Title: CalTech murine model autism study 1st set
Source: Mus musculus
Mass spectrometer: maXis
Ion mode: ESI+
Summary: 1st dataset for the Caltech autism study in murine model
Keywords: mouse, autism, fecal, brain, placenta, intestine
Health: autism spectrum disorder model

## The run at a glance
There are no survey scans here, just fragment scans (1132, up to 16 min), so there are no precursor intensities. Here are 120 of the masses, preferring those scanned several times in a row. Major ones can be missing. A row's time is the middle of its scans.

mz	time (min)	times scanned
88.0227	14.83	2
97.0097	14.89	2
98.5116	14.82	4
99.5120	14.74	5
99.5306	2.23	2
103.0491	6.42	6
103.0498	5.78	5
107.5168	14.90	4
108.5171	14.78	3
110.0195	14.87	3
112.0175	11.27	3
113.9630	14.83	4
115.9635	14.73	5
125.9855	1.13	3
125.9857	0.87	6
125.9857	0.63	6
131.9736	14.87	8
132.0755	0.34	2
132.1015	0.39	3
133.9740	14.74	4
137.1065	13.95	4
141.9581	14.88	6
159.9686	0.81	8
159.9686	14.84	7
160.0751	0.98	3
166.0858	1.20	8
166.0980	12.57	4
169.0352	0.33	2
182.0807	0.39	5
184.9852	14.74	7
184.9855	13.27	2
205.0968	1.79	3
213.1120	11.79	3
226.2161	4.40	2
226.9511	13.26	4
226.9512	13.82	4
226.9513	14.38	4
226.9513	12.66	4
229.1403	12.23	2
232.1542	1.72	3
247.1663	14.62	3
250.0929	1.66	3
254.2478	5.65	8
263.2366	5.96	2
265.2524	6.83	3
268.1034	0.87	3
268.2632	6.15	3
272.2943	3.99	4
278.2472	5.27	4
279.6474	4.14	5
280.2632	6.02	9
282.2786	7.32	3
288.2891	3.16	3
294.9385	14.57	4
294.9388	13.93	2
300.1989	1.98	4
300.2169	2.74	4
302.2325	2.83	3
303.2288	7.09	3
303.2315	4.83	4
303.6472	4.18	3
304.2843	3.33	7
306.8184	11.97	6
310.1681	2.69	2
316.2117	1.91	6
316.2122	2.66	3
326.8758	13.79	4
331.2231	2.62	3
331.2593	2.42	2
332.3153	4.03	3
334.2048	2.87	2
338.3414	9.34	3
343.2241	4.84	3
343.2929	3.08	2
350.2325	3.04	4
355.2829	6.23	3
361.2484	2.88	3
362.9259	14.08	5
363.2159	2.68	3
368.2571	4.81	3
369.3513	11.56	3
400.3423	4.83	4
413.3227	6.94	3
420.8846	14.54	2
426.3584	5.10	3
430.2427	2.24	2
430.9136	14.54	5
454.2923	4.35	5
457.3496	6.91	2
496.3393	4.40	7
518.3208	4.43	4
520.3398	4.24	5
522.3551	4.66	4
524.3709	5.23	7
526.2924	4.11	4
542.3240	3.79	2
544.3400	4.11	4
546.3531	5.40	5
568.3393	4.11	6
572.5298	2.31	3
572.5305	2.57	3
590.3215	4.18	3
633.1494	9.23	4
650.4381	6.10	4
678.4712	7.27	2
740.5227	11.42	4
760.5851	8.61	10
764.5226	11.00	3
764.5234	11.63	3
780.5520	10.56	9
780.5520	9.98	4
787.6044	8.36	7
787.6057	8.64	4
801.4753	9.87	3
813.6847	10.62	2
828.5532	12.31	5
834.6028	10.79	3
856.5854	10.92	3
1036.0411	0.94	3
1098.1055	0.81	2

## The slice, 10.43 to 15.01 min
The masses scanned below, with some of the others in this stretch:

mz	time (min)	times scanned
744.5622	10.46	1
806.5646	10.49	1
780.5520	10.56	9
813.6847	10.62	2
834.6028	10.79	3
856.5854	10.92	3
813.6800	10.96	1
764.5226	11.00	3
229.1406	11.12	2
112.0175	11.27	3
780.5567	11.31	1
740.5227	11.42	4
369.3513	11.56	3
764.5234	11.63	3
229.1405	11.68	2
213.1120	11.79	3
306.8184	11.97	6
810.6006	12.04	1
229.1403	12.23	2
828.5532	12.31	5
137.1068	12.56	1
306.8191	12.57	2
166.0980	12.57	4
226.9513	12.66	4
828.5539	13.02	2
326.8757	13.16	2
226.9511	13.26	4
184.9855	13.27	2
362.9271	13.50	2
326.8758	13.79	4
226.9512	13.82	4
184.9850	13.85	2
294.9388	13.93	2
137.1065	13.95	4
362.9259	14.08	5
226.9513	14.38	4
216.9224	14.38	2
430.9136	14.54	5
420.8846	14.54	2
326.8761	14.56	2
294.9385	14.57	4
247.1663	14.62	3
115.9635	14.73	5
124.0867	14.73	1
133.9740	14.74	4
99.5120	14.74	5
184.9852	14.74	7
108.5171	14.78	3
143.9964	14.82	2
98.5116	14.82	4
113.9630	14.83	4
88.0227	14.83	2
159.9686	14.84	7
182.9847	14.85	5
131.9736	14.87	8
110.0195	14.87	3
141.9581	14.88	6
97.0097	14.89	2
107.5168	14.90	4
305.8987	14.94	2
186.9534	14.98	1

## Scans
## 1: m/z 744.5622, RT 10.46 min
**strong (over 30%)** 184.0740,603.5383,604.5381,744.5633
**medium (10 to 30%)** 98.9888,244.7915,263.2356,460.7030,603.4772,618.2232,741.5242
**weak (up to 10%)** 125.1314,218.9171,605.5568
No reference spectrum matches. Formula: undetermined. Mass differences fit C2H8NO4P to 603.5383. Low-mass fragments fit 125.1314 C9H17+.

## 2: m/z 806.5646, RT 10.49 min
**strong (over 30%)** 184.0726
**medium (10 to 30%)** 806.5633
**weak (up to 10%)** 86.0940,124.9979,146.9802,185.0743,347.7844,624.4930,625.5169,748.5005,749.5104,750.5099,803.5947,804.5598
Tentatively the lipid PC 38:6 (C46H80NO8P, [M+H]+). A better scan would help confirm this.
Peak formulas, by exact mass: 184.0726 = C5H15NO4P+

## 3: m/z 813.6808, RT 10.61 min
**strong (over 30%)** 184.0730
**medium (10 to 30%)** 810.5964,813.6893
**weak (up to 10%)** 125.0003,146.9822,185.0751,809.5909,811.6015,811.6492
Likely formula C47H93N2O6P ([M+H]+, ion C47H94N2O6P+). Likely class: Sphingolipids.
Peak formulas, by exact mass: 184.0730 = C5H15NO4P+; 813.6893 = C47H94N2O6P+ precursor

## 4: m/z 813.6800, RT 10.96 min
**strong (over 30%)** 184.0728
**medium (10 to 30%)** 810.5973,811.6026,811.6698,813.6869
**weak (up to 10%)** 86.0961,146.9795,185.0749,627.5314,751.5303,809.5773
Likely formula C47H93N2O6P ([M+H]+, ion C47H94N2O6P+).
Peak formulas, by exact mass: 184.0728 = C5H15NO4P+; 813.6869 = C47H94N2O6P+ precursor

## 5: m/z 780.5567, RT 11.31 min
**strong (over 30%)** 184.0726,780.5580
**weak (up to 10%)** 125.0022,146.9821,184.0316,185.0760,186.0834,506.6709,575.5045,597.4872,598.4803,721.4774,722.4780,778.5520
Ion formula probably C42H80NNaO8P+. Likely class: Glycerophospholipids.
Peak formulas, by exact mass: 146.9821 = C2H5NaO4P+; 597.4872 = C39H65O4+

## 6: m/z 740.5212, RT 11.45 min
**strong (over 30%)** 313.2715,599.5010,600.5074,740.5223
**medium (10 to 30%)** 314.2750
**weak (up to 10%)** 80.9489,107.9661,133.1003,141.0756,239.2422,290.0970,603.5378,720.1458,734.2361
Lipid: PE 36:4 (C41H74NO8P, [M+H]+).
Peak formulas, by exact mass: 133.1003 = C10H13+; 313.2715 = C19H37O3+; 599.5010 = C39H67O4+; 740.5223 = C41H75NO8P+ precursor

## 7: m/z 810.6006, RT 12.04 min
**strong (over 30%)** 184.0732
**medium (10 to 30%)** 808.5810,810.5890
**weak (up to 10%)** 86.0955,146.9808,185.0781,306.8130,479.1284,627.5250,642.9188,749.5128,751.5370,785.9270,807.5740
Likely formula C46H84NO8P ([M+H]+, ion C46H85NO8P+). A better scan would help confirm this.
Peak formulas, by exact mass: 184.0732 = C5H15NO4P+; 810.5890 = C46H85NO8P+ precursor

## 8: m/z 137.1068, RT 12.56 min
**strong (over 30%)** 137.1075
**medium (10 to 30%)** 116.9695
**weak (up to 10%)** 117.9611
Ion formula probably C8H13N2+. A better scan would help confirm this.

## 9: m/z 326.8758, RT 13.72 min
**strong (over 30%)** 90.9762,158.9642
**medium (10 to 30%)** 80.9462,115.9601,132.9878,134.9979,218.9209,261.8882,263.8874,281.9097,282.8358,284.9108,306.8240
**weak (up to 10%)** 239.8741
Likely inorganic or metal-containing ion. A better scan would help confirm this.

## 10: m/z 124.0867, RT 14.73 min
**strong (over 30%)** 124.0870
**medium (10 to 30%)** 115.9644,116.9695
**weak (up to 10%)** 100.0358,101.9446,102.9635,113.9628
Ion formula probably C6H10N3+.

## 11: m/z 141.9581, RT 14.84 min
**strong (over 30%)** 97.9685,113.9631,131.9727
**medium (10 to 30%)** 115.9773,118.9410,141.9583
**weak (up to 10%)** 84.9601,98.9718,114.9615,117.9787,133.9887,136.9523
Likely inorganic or metal-containing ion.

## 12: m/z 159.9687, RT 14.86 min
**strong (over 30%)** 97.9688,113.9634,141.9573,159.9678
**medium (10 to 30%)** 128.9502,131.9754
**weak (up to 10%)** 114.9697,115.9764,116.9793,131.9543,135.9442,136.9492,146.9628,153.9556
Likely inorganic or metal-containing ion.

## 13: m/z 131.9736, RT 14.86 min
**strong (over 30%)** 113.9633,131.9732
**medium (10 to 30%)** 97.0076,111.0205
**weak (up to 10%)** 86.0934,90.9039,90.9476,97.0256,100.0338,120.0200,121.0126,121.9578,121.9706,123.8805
Likely inorganic or metal-containing ion.

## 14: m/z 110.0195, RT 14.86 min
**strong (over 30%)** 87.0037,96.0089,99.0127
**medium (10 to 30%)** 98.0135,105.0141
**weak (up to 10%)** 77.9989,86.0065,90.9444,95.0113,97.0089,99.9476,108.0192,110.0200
Likely inorganic or metal-containing ion.

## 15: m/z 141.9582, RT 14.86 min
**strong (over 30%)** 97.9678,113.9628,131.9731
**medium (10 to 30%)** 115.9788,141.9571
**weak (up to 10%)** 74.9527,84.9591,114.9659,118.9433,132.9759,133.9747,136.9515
Likely inorganic or metal-containing ion.

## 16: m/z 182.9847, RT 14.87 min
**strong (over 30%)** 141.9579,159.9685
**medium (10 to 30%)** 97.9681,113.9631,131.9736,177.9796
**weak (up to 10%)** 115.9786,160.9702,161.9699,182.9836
Likely inorganic or metal-containing ion.

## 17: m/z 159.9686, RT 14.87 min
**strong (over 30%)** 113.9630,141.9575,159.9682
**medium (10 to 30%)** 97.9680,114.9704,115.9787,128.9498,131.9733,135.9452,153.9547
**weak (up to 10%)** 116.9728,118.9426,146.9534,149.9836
Likely inorganic or metal-containing ion.

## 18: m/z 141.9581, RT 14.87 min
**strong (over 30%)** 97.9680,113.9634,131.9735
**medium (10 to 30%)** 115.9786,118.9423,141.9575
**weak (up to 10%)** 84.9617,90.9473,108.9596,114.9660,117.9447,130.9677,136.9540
Likely inorganic or metal-containing ion.

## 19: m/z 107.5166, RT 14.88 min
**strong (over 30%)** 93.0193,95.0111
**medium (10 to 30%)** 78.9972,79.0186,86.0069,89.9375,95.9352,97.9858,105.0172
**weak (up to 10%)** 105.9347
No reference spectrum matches. Formula: undetermined.

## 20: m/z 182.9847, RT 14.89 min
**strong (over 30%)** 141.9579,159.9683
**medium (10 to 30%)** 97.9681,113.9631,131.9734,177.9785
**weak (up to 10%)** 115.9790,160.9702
Likely inorganic or metal-containing ion.

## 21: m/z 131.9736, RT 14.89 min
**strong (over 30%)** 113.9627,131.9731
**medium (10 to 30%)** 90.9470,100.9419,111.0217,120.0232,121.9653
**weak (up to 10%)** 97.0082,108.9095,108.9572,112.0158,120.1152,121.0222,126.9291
Likely inorganic or metal-containing ion.

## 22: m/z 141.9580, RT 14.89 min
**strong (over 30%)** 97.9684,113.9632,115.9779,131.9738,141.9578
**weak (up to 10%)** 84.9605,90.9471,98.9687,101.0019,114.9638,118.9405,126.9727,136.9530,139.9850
Likely inorganic or metal-containing ion.

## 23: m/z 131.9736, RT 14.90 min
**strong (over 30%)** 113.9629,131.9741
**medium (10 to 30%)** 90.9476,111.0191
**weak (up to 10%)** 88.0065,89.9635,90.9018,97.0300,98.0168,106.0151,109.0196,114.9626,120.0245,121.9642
Likely inorganic or metal-containing ion.

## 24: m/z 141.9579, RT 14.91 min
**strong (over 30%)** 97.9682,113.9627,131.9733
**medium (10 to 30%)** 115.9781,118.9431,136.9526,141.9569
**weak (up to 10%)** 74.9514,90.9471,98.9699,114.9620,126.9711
Likely inorganic or metal-containing ion.

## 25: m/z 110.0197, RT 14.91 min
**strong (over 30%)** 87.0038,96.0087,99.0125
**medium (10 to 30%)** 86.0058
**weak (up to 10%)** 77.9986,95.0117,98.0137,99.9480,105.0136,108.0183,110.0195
Likely inorganic or metal-containing ion. A better scan would help confirm this.

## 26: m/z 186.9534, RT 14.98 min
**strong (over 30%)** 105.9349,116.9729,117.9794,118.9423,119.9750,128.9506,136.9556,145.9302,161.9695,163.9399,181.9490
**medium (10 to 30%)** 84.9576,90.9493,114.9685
Likely inorganic or metal-containing ion. A better scan would help confirm this.

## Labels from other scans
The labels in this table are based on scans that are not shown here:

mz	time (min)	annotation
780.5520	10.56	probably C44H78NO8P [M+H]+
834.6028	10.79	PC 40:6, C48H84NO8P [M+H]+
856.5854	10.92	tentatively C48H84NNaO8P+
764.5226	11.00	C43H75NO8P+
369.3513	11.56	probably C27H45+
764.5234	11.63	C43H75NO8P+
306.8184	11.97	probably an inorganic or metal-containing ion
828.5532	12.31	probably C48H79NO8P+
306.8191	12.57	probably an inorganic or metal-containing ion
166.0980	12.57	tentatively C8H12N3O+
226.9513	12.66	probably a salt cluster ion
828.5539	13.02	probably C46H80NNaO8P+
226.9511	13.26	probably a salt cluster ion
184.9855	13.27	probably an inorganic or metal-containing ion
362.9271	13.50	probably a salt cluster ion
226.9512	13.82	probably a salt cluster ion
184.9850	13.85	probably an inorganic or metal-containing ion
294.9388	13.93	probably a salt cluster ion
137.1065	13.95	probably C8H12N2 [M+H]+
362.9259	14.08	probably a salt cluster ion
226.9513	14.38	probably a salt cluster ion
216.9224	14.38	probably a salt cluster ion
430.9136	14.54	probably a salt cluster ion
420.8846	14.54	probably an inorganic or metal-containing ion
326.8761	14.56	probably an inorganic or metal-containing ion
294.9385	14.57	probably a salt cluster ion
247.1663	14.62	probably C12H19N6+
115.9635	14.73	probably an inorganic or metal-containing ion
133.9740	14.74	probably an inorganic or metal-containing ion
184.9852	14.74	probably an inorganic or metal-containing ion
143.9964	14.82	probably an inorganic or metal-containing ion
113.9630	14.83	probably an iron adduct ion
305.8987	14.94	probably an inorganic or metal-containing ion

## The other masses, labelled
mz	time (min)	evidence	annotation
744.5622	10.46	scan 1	unassigned
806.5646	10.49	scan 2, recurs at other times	tentatively PC 38:6, C46H80NO8P [M+H]+ (perhaps background, or a peak's tail)
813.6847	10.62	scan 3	probably C47H93N2O6P [M+H]+
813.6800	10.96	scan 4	probably C47H93N2O6P [M+H]+
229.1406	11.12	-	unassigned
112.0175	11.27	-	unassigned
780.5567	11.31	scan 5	tentatively C42H80NNaO8P+
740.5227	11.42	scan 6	PE 36:4, C41H74NO8P [M+H]+
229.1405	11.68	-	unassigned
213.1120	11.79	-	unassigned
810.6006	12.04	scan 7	probably C46H84NO8P [M+H]+
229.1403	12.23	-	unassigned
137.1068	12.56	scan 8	tentatively C8H13N2+
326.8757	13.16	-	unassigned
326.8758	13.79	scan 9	probably an inorganic or metal-containing ion
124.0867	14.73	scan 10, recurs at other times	tentatively C6H10N3+ (perhaps background, or a peak's tail)
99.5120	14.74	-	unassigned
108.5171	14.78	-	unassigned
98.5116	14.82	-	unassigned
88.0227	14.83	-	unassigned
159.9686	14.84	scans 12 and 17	probably an inorganic or metal-containing ion
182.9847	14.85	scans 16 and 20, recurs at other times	probably an inorganic or metal-containing ion (perhaps background, or a peak's tail)
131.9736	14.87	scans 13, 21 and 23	probably an inorganic or metal-containing ion
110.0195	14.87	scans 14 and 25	probably an inorganic or metal-containing ion
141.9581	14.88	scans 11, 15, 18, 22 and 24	probably an inorganic or metal-containing ion
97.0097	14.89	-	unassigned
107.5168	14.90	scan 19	unassigned
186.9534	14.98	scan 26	probably an inorganic or metal-containing ion